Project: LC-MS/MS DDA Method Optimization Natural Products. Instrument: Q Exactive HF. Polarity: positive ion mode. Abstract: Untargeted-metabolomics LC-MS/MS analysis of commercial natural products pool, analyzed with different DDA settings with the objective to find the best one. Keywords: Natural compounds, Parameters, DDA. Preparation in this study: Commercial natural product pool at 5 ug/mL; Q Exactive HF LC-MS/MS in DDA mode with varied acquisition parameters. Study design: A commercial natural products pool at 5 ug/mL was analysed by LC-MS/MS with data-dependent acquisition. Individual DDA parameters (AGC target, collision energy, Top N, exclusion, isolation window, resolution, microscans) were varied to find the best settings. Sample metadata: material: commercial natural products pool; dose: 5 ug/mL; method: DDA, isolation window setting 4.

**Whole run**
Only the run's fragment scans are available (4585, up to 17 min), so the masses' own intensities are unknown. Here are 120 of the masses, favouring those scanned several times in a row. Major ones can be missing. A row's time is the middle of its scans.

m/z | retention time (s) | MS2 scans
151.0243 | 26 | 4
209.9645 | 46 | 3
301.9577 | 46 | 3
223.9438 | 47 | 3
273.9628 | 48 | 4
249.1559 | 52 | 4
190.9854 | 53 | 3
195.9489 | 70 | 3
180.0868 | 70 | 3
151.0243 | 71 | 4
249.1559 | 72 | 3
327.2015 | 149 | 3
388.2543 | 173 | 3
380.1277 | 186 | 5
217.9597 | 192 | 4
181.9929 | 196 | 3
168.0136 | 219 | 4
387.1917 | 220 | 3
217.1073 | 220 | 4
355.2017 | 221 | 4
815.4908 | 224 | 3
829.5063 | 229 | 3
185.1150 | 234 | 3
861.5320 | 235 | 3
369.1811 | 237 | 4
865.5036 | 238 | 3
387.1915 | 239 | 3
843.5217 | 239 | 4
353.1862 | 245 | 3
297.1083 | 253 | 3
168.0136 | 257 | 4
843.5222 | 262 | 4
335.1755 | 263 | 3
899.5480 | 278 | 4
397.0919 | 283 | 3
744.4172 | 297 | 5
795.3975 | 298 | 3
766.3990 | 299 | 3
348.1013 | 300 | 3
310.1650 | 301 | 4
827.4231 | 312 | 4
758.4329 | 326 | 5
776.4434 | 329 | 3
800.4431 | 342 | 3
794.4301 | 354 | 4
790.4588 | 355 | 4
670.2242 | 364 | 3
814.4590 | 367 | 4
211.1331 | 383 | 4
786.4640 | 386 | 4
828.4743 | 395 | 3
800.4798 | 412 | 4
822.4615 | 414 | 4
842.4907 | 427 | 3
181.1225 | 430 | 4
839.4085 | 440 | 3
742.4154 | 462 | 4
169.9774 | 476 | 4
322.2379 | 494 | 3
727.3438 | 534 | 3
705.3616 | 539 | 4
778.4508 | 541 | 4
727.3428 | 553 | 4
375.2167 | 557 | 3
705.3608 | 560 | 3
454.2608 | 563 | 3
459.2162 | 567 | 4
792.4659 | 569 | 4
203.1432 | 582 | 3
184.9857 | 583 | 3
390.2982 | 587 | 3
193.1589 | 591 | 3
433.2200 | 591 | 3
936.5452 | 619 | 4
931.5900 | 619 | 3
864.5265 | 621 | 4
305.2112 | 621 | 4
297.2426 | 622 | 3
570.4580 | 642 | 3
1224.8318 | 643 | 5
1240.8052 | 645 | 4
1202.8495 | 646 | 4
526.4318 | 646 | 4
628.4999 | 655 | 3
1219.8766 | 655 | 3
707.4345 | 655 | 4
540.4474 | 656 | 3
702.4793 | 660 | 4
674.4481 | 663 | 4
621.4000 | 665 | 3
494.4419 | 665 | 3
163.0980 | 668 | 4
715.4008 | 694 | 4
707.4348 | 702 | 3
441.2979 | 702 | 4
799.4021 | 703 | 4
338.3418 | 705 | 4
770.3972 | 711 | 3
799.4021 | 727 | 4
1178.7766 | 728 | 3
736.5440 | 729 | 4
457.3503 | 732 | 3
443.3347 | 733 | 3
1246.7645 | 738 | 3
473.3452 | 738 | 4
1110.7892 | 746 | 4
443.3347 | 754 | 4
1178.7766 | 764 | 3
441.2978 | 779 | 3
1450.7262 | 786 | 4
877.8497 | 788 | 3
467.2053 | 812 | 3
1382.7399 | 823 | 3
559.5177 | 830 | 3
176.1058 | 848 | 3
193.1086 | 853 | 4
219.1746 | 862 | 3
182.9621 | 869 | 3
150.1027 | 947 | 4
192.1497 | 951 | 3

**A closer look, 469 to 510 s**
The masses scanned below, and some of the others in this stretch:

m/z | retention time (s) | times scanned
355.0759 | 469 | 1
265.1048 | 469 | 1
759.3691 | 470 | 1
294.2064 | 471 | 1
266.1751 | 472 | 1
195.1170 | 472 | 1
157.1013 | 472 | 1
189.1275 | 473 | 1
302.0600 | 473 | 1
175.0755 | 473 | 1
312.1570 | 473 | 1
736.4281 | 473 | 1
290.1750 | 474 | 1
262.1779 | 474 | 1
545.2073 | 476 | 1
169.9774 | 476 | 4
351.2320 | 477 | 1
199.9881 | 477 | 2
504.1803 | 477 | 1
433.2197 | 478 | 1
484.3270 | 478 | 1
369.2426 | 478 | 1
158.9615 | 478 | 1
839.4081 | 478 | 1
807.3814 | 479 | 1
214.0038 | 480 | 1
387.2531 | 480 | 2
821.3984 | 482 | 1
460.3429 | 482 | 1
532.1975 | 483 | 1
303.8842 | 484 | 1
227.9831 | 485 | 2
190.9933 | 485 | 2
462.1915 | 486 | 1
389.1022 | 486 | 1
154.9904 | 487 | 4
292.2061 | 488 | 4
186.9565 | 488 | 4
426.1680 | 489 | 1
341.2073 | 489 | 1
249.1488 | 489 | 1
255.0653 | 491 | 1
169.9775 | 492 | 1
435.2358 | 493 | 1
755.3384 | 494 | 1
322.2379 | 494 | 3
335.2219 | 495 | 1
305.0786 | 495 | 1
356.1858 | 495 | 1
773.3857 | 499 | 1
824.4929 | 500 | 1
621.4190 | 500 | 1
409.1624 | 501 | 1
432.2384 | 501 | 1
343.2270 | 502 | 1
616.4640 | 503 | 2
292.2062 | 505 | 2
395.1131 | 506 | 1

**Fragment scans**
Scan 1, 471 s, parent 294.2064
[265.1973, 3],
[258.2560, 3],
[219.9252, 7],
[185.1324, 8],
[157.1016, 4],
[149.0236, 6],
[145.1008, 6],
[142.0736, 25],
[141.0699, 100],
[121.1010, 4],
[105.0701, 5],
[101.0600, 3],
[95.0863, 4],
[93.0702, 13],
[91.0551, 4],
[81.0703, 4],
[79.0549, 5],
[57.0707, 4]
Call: Ion formula C17H28NO3+; adduct and structure open. Estimated probability 1.00.
Peak formulas, by exact mass: 185.1324 = C14H17+; 149.0236 = C8H5O3+; 145.1008 = C11H13+ loss of C6H15NO3; 141.0699 = C11H9+; 105.0701 = C8H9+ loss of C9H19NO3; 95.0863 = C7H11+ loss of C10H17NO3; 93.0702 = C7H9+; 81.0703 = C6H9+; 79.0549 = C6H7+

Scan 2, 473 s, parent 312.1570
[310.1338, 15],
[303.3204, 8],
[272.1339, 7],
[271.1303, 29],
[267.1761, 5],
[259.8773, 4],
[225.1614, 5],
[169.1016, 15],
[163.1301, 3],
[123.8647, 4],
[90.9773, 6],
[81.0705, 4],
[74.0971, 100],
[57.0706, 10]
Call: Ion formula C17H23NNaO3+; adduct and structure open. This ion alone may not settle the call. Estimated probability 0.96.
Peak formulas, by exact mass: 271.1303 = C15H20NaO3+ loss of C2H3N; 169.1016 = C13H13+ loss of C4H10NNaO3; 74.0971 = C4H12N+; 57.0706 = C4H9+

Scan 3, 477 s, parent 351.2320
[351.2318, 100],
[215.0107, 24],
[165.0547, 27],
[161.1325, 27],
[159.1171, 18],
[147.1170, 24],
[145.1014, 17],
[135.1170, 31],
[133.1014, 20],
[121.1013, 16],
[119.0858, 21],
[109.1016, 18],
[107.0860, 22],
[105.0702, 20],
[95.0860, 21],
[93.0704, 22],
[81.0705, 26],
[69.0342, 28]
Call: Tentatively Bufalin, CC12CCC(O)CC1CCC1C2CCC2(C)C(c3ccc(=O)oc3)CCC12O (C24H34O4, [M+H-2H2O]+). Estimated probability 0.51.
Peak formulas, by exact mass: 351.2318 = C24H31O2+ (precursor); 161.1325 = C12H17+ loss of C12H14O2; 159.1171 = C12H15+ loss of C12H16O2; 147.1170 = C11H15+; 145.1014 = C11H13+; 135.1170 = C10H15+; 133.1014 = C10H13+; 121.1013 = C9H13+; 119.0858 = C9H11+; 109.1016 = C8H13+; 107.0860 = C8H11+; 105.0702 = C8H9+; 95.0860 = C7H11+; 93.0704 = C7H9+; 81.0705 = C6H9+; 69.0342 = C4H5O+
Candidates, with the chance of each: Bufalin, CC12CCC(O)CC1CCC1C2CCC2(C)C(c3ccc(=O)oc3)CCC12O as [M+H-2H2O]+ (51%); CC12CCC3C(CCC4CC(O)CCC43C)C1CC=C2c1ccc(=O)oc1 as [M+H-H2O]+ (21%); CC12CCC(O)CC1CCC1C2CCC2(C)C3CCC12OC=C3C=CC(=O)O as [M+H-2H2O]+ (7%); CC12CCC(O)CC1CCC1C2CCC2(C)C1CC(O)C2c1ccc(=O)oc1 as [M+H-2H2O]+ (5%); none of these (16%)

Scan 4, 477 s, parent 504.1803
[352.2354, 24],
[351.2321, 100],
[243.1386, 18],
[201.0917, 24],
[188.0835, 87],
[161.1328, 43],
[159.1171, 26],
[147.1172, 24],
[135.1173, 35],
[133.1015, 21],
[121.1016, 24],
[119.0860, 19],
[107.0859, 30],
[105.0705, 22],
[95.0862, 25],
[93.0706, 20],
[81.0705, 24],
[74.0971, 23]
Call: Tentative formulas, best first: C24H30N3O7S+ 0.57. If right, neutral C24H29N3O7S, [M+H]+. Assuming C24H30N3O7S+: assigned product ions: 243.1386 C16H19O2+, 201.0917 C13H13O2+, 161.1328 C12H17+, 159.1171 C12H15+, 147.1172 C11H15+, 135.1173 C10H15+, 133.1015 C10H13+, 121.1016 C9H13+, 119.0860 C9H11+, 107.0859 C8H11+, 105.0705 C8H9+, 95.0862 C7H11+, 93.0706 C7H9+, 81.0705 C6H9+, 74.0971 C4H12N+.

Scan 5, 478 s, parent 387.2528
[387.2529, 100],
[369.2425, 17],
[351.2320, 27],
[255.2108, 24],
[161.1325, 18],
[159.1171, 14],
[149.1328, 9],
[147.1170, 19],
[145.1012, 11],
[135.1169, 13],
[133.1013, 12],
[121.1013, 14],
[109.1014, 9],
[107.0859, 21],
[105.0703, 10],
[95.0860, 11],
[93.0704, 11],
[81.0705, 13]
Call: Comes out with scan 3, and together they fit one molecule, C24H34O4, as [M+H-2H2O]+ there and [M+H]+ here. Level 2: Bufalin | C24H34O4 | [M+H]+ | CC12CCC(O)CC1CCC1C2CCC2(C)C(c3ccc(=O)oc3)CCC12O.
Peak formulas, by exact mass: 387.2529 = C24H35O4+ (precursor); 369.2425 = C24H33O3+ loss of H2O; 351.2320 = C24H31O2+ loss of 2 H2O; 255.2108 = C19H27+ loss of C5H8O4; 161.1325 = C12H17+; 159.1171 = C12H15+; 149.1328 = C11H17+; 147.1170 = C11H15+; 145.1012 = C11H13+; 135.1169 = C10H15+; 133.1013 = C10H13+; 121.1013 = C9H13+; 109.1014 = C8H13+; 107.0859 = C8H11+; 105.0703 = C8H9+; 95.0860 = C7H11+; 93.0704 = C7H9+; 81.0705 = C6H9+

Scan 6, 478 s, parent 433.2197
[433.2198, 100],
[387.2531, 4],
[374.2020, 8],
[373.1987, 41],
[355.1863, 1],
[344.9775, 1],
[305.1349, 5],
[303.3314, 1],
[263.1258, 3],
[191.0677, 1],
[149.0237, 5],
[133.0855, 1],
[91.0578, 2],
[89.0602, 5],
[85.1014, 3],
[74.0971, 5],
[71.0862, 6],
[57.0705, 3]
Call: Tentatively Forskolin, C=CC1(C)CC(=O)C2(O)C(C)(O1)C(OC(C)=O)C(O)C1C(C)(C)CCC(O)C12C (C22H34O7, [M+Na]+). Estimated probability 0.63. Class: Prenol lipids.
Peak formulas, by exact mass: 433.2198 = C22H34NaO7+ (precursor); 373.1987 = C20H30NaO5+ loss of C2H4O2; 263.1258 = C13H20NaO4+ loss of C9H14O3; 149.0237 = C8H5O3+; 89.0602 = C4H9O2+; 85.1014 = C6H13+; 71.0862 = C5H11+; 57.0705 = C4H9+
Candidates for C22H34O7 [M+Na]+, with the chance of each: Forskolin, C=CC1(C)CC(=O)C2(O)C(C)(O1)C(OC(C)=O)C(O)C1C(C)(C)CCC(O)C12C (63%); Isoforskolin, C=CC1(C)CC(=O)C2(O)C(C)(O1)C(O)C(OC(C)=O)C1C(C)(C)CCC(O)C12C (15%); none of these (22%)

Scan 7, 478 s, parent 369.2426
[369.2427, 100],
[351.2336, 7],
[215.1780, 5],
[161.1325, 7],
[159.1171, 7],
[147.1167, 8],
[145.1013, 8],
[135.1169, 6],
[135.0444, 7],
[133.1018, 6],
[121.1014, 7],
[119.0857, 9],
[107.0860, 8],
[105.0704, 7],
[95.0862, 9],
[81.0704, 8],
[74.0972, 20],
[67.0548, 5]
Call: Elutes with scan 5, and together they fit one molecule, C24H34O4, as [M+H]+ there and [M+H-H2O]+ here. The ion is then C24H33O3+.
Peak formulas, by exact mass: 369.2427 = C24H33O3+ (precursor); 161.1325 = C12H17+; 159.1171 = C12H15+; 147.1167 = C11H15+; 145.1013 = C11H13+; 135.1169 = C10H15+; 135.0444 = C8H7O2+; 133.1018 = C10H13+; 121.1014 = C9H13+; 119.0857 = C9H11+; 107.0860 = C8H11+; 105.0704 = C8H9+; 95.0862 = C7H11+; 81.0704 = C6H9+; 67.0548 = C5H7+
Candidates for C24H32O3 [M+H]+, with the chance of each: CC12CCC3C(CCC4CC(O)CCC43C)C1=CCC2c1ccc(=O)oc1 (12%); CC12CC=CCC1CCC1C2CCC2(C)C(c3ccc(=O)oc3)CCC12O (4%); none of these (84%)

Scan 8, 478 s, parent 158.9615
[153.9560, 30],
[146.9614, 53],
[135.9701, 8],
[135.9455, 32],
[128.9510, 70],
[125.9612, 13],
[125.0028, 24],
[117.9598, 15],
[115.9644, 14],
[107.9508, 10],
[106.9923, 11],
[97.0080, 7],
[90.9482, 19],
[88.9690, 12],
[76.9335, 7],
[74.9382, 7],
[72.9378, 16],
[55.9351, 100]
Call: Reads as salt cluster ion. Estimated probability 0.80.

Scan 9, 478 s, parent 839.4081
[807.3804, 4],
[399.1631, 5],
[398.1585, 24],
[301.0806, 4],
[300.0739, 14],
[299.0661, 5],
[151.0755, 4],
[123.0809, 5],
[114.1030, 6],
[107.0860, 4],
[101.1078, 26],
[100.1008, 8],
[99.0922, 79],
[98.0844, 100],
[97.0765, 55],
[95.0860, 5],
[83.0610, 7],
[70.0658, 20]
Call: Tentatively COC1C=COC2(C)Oc3c(C)c(O)c4c(O)c(c(C=NN5CCN(C)CC5)c(O)c4c3C2=O)NC(=O)C(CO)=CC=CC(C)C(O)C(C)C(O)C(C)C(OC(C)=O)C1C or a related isomer (C43H58N4O13, [M+H]+). Estimated probability 0.52.
Peak formulas, by exact mass: 807.3804 = C42H55N4O12+ loss of CH4O; 300.0739 = C15H12N2O5+•; 299.0661 = C15H11N2O5+; 151.0755 = C9H11O2+; 123.0809 = C8H11O+; 114.1030 = C5H12N3+; 107.0860 = C8H11+; 101.1078 = C5H13N2+; 99.0922 = C5H11N2+; 97.0765 = C5H9N2+; 95.0860 = C7H11+; 83.0610 = C4H7N2+; 70.0658 = C4H8N+

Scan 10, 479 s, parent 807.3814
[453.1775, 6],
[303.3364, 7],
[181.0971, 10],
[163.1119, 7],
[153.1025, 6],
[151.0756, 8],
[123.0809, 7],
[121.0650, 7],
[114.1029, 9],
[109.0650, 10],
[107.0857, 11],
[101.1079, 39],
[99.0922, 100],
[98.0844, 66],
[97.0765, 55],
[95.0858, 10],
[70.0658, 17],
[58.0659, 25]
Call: Tentatively COC1C=COC2(C)Oc3c4c(O)c5c(O)c(c(C=NN6CCN(C)CC6)c(O)c5c3C2=O)NC(=O)C(C)=CC=CC(C)C(O)C(C)C(O)C(C)C(OC(C)=O)C41C or a related isomer (C42H54N4O12, [M+H]+). Estimated probability 0.51.
Peak formulas, by exact mass: 181.0971 = C9H13N2O2+; 163.1119 = C11H15O+; 153.1025 = C8H13N2O+; 151.0756 = C9H11O2+; 123.0809 = C8H11O+; 121.0650 = C8H9O+; 114.1029 = C5H12N3+; 109.0650 = C7H9O+; 107.0857 = C8H11+; 101.1079 = C5H13N2+; 99.0922 = C5H11N2+; 97.0765 = C5H9N2+; 95.0858 = C7H11+; 70.0658 = C4H8N+; 58.0659 = C3H8N+
Candidates for C42H54N4O12 [M+H]+, with the chance of each: CC(=O)OC1C(C)C(O)C=COC2(C)Oc3c(C)c(O)c4c(c3C2=O)C(=O)C(C=NN2CCN(C)CC2)=C(NC(=O)C(C)=CC=CC(C)C(O)C(C)C(O)C1C)C4=O (in silico) (4%); COC1C=COC2(C)Oc3c4c(O)c5c(O)c(c(C=NN6CCN(C)CC6)c(O)c5c3C2=O)NC(=O)C(C)=CC=CC(C)C(O)C(C)C(O)C(C)C(OC(C)=O)C41C (4%); COC1C=COC2(C)Oc3c(C)c(O)c4c(c3C2=O)C(=O)c2c(NN3CCN(C)CC3)c(c(=O)[nH]c2=C4O)=CC=CC(C)C(O)C(C)C(O)C(C)C(OC(C)=O)C1C (3%); none of these (89%)

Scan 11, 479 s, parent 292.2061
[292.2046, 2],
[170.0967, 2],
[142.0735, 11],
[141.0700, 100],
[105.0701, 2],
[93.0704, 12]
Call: Ion formula C21H26N+; adduct and structure open. Estimated probability 0.99. Class: Naphthalenes.
Peak formulas, by exact mass: 292.2046 = C21H26N+ (precursor); 141.0700 = C11H9+ loss of C10H17N; 93.0704 = C7H9+ loss of C14H17N

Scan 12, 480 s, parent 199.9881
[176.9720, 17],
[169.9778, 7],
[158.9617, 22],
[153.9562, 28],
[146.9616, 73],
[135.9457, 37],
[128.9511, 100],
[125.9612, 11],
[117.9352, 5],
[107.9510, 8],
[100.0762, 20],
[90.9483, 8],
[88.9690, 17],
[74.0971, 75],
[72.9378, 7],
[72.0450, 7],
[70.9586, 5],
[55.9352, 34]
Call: Reads as inorganic or metal-containing ion. Estimated probability 0.80.

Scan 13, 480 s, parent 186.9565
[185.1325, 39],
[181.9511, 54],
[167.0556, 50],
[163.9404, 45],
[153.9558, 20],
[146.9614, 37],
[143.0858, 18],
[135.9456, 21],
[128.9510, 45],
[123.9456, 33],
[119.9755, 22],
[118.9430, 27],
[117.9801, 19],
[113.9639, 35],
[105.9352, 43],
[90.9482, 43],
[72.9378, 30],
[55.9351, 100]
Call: Reads as inorganic or metal-containing ion. Estimated probability 0.80.

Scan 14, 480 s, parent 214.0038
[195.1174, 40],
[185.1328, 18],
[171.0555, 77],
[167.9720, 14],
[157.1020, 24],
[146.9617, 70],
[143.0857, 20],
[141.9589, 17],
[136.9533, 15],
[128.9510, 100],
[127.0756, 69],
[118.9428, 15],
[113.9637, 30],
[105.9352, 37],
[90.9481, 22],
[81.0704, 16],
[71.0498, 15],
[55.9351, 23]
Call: Reads as inorganic or metal-containing ion. Estimated probability 0.80.

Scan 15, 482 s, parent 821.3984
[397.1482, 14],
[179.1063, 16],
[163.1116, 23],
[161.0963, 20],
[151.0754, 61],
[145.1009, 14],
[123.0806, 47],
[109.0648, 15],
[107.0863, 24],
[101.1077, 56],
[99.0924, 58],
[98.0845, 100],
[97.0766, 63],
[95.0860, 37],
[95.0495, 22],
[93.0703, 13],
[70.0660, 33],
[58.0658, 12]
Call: Likely formula C43H56N4O12 ([M+H]+, ion C43H57N4O12+). Estimated probability 0.98. Class: Naphthofurans.
Peak formulas, by exact mass: 397.1482 = C17H23N3O8+•; 179.1063 = C11H15O2+; 163.1116 = C11H15O+; 161.0963 = C11H13O+; 151.0754 = C9H11O2+; 145.1009 = C11H13+; 123.0806 = C8H11O+; 109.0648 = C7H9O+; 107.0863 = C8H11+; 101.1077 = C5H13N2+; 99.0924 = C5H11N2+; 97.0766 = C5H9N2+; 95.0860 = C7H11+; 95.0495 = C6H7O+; 93.0703 = C7H9+; 70.0660 = C4H8N+; 58.0658 = C3H8N+

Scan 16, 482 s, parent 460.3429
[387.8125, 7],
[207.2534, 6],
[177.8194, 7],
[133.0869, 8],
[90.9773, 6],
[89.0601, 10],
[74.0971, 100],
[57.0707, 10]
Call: Ion formula probably C28H46NO4+. This scan alone may not settle the call. Estimated probability 0.82.
Peak formulas, by exact mass: 74.0971 = C4H12N+; 57.0707 = C4H9+

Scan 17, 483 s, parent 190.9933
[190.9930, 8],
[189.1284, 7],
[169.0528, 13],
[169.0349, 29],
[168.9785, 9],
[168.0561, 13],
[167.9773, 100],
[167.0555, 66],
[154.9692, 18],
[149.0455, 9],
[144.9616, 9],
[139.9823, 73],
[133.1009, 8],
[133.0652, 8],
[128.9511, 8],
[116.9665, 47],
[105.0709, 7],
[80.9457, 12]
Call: Reads as inorganic or metal-containing ion. Estimated probability 0.80.

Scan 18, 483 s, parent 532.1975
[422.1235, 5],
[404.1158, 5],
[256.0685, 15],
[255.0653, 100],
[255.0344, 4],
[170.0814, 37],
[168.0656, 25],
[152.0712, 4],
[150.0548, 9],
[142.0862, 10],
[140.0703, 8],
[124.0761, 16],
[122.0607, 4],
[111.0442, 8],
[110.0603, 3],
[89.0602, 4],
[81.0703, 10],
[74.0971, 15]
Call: Low-mass fragments fit 170.0814 C8H12NO3+, 168.0656 C8H10NO3+, 150.0548 C8H8NO2+, 142.0862 C7H12NO2+, 124.0761 C7H10NO+, 111.0442 C6H7O2+, 81.0703 C6H9+.

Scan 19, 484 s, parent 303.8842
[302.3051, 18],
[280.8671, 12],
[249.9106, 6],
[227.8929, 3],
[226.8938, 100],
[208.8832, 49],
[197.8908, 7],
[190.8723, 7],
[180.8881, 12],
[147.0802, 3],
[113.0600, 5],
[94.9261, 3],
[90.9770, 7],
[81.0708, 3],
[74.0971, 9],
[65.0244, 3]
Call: Reads as inorganic or metal-containing ion. Estimated probability 0.80.

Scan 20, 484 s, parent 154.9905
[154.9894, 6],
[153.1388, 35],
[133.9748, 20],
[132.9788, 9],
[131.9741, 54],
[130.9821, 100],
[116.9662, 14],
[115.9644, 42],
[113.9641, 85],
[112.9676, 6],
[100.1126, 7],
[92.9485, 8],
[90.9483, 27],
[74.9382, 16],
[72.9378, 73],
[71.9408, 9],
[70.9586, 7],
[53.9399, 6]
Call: Reads as inorganic or metal-containing ion. Estimated probability 0.80.

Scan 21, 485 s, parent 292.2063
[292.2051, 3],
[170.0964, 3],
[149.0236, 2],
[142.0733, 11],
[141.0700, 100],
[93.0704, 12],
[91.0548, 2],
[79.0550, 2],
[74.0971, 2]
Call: Ion formula C21H26N+; adduct and structure open. Estimated probability 1.00. Class: Naphthalenes.
Peak formulas, by exact mass: 292.2051 = C21H26N+ (precursor); 141.0700 = C11H9+ loss of C10H17N; 93.0704 = C7H9+ loss of C14H17N

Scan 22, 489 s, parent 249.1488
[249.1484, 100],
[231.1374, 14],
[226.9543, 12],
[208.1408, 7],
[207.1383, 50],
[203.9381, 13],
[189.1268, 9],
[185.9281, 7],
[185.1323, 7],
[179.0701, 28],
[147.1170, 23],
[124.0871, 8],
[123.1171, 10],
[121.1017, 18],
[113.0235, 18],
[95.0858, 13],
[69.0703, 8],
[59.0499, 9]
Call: Ion formula C15H21O3+; adduct and structure open. Estimated probability 1.00.
Peak formulas, by exact mass: 249.1484 = C15H21O3+ (precursor); 231.1374 = C15H19O2+ loss of H2O; 207.1383 = C13H19O2+ loss of C2H2O; 189.1268 = C13H17O+ loss of C2H4O2; 185.1323 = C14H17+ loss of CH2O2 + H2O; 179.0701 = C10H11O3+ loss of C5H10; 147.1170 = C11H15+ loss of C4H6O3; 123.1171 = C9H15+ loss of C6H6O3; 121.1017 = C9H13+ loss of C6H8O3; 113.0235 = C5H5O3+ loss of C10H16; 95.0858 = C7H11+ loss of C8H10O3; 69.0703 = C5H9+ loss of C10H12O3; 59.0499 = C3H7O+ loss of C12H14O2

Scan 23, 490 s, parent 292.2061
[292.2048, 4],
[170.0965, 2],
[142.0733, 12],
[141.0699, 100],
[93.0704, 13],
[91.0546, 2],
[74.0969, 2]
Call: Ion formula C21H26N+; adduct and structure open. Estimated probability 1.00. Class: Naphthalenes.
Peak formulas, by exact mass: 292.2048 = C21H26N+ (precursor); 141.0699 = C11H9+ loss of C10H17N; 93.0704 = C7H9+ loss of C14H17N

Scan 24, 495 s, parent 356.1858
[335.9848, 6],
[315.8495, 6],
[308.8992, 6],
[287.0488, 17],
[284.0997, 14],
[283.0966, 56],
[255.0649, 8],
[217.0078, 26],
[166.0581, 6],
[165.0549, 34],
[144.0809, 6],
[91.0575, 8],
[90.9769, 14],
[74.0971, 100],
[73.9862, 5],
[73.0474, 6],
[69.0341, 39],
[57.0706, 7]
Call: Ion formula C21H26NO4+; adduct and structure open. Estimated probability 0.98.
Peak formulas, by exact mass: 283.0966 = C17H15O4+ loss of C4H11N; 255.0649 = C15H11O4+ loss of C6H15N; 165.0549 = C9H9O3+ loss of C12H17NO; 144.0809 = C10H10N+; 74.0971 = C4H12N+; 69.0341 = C4H5O+; 57.0706 = C4H9+

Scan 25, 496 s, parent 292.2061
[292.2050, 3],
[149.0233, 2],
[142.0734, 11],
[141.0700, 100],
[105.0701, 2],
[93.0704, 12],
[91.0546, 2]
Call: Ion formula C21H26N+; adduct and structure open. Estimated probability 0.99.
Peak formulas, by exact mass: 292.2050 = C21H26N+ (precursor); 141.0700 = C11H9+ loss of C10H17N; 93.0704 = C7H9+ loss of C14H17N

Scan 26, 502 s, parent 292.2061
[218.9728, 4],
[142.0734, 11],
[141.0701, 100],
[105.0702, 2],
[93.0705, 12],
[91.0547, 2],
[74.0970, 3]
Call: Ion formula C21H26N+; adduct and structure open. Estimated probability 1.00.
Peak formulas, by exact mass: 141.0701 = C11H9+ loss of C10H17N; 93.0705 = C7H9+ loss of C14H17N

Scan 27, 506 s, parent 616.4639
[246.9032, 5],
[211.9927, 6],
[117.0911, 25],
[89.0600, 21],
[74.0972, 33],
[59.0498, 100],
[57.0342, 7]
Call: Ion formula C30H66NO11+; adduct and structure open. Estimated probability 0.97. Class: Organooxygen compounds.
Peak formulas, by exact mass: 117.0911 = C6H13O2+; 89.0600 = C4H9O2+; 59.0498 = C3H7O+; 57.0342 = C3H5O+

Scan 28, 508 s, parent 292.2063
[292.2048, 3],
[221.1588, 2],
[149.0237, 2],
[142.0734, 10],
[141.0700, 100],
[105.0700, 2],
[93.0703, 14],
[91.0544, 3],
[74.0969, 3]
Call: Ion formula C21H26N+; adduct and structure open. Estimated probability 0.99.
Peak formulas, by exact mass: 292.2048 = C21H26N+ (precursor); 141.0700 = C11H9+ loss of C10H17N; 93.0703 = C7H9+ loss of C14H17N

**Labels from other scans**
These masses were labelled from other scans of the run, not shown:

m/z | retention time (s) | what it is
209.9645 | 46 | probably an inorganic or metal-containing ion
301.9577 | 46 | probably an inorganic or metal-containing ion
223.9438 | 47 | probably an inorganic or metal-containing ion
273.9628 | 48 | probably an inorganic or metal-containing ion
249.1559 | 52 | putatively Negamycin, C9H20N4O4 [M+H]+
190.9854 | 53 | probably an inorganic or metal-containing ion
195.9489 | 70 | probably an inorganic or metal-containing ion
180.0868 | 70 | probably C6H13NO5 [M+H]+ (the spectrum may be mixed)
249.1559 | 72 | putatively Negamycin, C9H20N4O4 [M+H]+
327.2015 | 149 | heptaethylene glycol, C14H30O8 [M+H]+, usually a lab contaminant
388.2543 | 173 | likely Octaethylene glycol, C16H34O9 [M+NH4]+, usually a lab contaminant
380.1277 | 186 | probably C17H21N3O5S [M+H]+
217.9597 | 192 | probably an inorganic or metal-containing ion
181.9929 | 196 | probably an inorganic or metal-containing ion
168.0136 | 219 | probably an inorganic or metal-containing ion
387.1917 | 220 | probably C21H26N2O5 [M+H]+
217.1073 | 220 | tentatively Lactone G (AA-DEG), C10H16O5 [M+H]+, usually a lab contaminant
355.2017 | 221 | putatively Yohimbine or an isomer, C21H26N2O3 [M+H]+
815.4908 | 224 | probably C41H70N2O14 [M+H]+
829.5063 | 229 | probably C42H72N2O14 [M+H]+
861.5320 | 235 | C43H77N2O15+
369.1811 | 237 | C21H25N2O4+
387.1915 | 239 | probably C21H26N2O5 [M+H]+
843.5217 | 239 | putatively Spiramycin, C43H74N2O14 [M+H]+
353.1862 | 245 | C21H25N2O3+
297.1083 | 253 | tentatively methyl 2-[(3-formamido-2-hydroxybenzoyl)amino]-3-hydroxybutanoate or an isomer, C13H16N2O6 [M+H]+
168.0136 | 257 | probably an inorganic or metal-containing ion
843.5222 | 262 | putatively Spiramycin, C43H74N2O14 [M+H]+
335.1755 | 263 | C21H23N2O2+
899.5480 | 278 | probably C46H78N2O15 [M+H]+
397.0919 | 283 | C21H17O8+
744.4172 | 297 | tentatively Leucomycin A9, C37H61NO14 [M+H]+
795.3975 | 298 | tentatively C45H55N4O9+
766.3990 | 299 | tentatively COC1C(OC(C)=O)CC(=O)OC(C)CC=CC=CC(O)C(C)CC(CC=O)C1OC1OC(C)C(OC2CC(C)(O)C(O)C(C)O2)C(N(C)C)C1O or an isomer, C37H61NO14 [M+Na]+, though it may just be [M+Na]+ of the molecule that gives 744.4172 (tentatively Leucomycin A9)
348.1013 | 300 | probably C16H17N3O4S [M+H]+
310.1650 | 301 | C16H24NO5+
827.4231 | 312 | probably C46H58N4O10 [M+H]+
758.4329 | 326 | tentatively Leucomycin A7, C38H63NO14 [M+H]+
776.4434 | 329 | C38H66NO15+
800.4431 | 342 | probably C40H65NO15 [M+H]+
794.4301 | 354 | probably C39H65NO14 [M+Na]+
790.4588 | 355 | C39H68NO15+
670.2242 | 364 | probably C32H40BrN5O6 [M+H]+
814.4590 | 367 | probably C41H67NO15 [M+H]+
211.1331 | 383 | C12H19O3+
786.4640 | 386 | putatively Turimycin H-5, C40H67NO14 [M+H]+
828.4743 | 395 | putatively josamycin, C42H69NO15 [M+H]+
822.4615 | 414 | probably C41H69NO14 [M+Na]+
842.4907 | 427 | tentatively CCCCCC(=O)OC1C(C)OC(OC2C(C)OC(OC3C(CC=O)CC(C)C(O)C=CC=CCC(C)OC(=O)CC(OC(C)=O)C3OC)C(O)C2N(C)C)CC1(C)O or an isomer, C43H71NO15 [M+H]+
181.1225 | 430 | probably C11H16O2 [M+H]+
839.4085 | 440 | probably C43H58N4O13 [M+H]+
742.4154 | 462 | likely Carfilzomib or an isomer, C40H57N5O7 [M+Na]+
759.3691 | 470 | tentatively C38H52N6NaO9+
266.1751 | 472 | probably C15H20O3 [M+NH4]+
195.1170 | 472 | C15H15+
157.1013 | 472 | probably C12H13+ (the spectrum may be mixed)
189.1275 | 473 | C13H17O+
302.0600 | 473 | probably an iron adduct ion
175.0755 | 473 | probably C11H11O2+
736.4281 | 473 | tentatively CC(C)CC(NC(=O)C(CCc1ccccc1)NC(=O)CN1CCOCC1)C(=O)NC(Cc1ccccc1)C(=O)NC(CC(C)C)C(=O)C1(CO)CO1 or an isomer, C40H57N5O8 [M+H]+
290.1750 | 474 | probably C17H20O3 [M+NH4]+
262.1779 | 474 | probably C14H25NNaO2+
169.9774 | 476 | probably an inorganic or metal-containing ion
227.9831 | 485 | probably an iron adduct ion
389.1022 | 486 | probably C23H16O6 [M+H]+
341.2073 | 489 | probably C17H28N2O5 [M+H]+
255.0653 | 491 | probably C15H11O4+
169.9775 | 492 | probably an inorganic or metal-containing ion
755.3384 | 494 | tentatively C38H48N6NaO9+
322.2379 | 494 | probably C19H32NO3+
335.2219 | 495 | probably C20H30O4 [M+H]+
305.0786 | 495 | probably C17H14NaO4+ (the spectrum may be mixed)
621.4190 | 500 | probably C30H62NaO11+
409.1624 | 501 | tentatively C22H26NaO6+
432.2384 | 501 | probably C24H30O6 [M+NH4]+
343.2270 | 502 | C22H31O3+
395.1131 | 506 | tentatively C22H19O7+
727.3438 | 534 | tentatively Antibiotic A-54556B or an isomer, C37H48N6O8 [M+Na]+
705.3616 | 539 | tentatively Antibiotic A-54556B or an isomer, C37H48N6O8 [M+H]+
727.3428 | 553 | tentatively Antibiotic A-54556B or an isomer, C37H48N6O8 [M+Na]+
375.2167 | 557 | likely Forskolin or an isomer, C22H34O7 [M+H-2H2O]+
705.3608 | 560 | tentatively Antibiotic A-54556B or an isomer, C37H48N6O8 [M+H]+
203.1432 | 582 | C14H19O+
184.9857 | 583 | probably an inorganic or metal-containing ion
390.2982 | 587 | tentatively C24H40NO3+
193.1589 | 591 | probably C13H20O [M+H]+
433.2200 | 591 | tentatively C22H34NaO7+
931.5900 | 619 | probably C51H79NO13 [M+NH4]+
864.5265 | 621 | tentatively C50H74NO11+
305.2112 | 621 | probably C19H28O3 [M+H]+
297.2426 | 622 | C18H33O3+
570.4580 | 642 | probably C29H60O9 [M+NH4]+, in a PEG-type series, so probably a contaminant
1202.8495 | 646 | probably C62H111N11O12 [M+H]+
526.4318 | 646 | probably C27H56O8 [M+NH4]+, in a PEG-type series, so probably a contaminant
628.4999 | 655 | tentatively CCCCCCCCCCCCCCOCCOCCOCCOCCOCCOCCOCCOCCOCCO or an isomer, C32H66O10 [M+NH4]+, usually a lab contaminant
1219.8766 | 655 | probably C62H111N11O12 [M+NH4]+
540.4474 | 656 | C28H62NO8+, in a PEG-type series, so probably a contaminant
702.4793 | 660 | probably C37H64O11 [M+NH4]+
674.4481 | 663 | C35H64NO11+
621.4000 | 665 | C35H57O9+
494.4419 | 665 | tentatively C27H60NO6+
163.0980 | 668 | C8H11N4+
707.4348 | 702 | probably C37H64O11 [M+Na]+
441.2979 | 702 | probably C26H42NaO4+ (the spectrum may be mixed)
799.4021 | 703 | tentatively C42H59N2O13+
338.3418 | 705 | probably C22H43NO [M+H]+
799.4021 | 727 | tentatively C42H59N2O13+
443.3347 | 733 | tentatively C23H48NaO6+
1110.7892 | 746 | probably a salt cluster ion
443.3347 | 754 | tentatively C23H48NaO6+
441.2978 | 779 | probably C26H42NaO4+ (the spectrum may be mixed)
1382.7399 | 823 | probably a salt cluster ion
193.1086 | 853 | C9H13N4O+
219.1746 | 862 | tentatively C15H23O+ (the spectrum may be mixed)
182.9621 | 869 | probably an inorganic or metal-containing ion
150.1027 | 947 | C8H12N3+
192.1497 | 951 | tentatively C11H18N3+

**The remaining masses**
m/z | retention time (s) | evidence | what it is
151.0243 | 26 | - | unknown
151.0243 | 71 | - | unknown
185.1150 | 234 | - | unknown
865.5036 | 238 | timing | probably [M+Na]+ of the molecule that gives 843.5217 (putatively Spiramycin)
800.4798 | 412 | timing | probably [M+H]+ of the molecule that gives 822.4615 (C41H69NO14)
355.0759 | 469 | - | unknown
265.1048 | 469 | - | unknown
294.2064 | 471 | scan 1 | C17H28NO3+
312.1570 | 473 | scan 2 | probably C17H23NNaO3+
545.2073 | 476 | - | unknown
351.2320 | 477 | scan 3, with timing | probably [M+H-2H2O]+ of the molecule that gives 387.2531 (putatively Bufalin)
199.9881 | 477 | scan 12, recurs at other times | probably an inorganic or metal-containing ion (perhaps background, or a peak's tail)
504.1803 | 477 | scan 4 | unknown
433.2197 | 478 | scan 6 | tentatively Forskolin, C22H34O7 [M+Na]+
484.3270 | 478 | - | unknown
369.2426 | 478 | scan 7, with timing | probably [M+H-H2O]+ of the molecule that gives 387.2531 (putatively Bufalin)
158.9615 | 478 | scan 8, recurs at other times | probably a salt cluster ion (perhaps background, or a peak's tail)
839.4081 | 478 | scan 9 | tentatively COC1C=COC2(C)Oc3c(C)c(O)c4c(O)c(c(C=NN5CCN(C)CC5)c(O)c4c3C2=O)NC(=O)C(CO)=CC=CC(C)C(O)C(C)C(O)C(C)C(OC(C)=O)C1C or an isomer, C43H58N4O13 [M+H]+
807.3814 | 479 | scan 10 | tentatively COC1C=COC2(C)Oc3c4c(O)c5c(O)c(c(C=NN6CCN(C)CC6)c(O)c5c3C2=O)NC(=O)C(C)=CC=CC(C)C(O)C(C)C(O)C(C)C(OC(C)=O)C41C or an isomer, C42H54N4O12 [M+H]+
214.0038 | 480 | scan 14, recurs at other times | probably an inorganic or metal-containing ion (perhaps background, or a peak's tail)
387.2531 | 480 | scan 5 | putatively Bufalin, C24H34O4 [M+H]+
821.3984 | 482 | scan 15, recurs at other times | probably C43H56N4O12 [M+H]+ (perhaps background, or a peak's tail)
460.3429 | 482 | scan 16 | tentatively C28H46NO4+
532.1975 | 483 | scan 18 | unknown
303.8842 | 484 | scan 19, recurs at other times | probably an inorganic or metal-containing ion (perhaps background, or a peak's tail)
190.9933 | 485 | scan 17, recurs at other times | probably an inorganic or metal-containing ion (perhaps background, or a peak's tail)
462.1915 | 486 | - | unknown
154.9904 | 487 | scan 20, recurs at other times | probably an inorganic or metal-containing ion (perhaps background, or a peak's tail)
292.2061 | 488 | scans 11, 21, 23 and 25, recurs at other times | C21H26N+ (perhaps background, or a peak's tail)
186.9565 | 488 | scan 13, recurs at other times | probably an inorganic or metal-containing ion (perhaps background, or a peak's tail)
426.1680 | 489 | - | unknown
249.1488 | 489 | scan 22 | C15H21O3+
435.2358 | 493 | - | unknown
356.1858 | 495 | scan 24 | C21H26NO4+
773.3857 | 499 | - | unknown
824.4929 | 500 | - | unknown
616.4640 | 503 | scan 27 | C30H66NO11+
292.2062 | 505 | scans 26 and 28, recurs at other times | C21H26N+ (perhaps background, or a peak's tail)
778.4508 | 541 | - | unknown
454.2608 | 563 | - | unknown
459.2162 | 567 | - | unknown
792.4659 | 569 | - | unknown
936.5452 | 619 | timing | probably [M+Na]+ of the molecule that gives 931.5900 (C51H79NO13)
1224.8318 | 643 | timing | probably [M+Na]+ of the molecule that gives 1202.8495 (C62H111N11O12)
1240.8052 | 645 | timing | probably [M+K]+ of the molecule that gives 1202.8495 (C62H111N11O12)
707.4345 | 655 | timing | probably [M+Na]+ of the molecule that gives 702.4793 (C37H64O11)
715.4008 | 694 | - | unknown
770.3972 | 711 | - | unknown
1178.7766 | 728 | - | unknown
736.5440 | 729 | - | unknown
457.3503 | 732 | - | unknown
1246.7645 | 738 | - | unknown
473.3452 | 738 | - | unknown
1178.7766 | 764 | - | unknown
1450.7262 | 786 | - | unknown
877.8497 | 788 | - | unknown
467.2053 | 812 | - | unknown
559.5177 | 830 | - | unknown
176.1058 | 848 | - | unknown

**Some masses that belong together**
- At 239 s, 2 masses probably come from one molecule, putatively Spiramycin (C43H74N2O14): 843.5217 [M+H]+ and 865.5036 [M+Na]+.
- At 414 s, 2 masses probably come from one molecule, C41H69NO14: 822.4615 [M+Na]+ and 800.4798 [M+H]+.
- At 480 s, 3 masses probably come from one molecule, putatively Bufalin (C24H34O4): 387.2531 [M+H]+, 369.2426 [M+H-H2O]+ and 351.2320 [M+H-2H2O]+.
- At 619 s, 2 masses probably come from one molecule, C51H79NO13: 931.5900 [M+NH4]+ and 936.5452 [M+Na]+.
- At 646 s, 3 masses probably come from one molecule, C62H111N11O12: 1202.8495 [M+H]+, 1224.8318 [M+Na]+ and 1240.8052 [M+K]+.
- At 660 s, 2 masses probably come from one molecule, C37H64O11: 702.4793 [M+NH4]+ and 707.4345 [M+Na]+.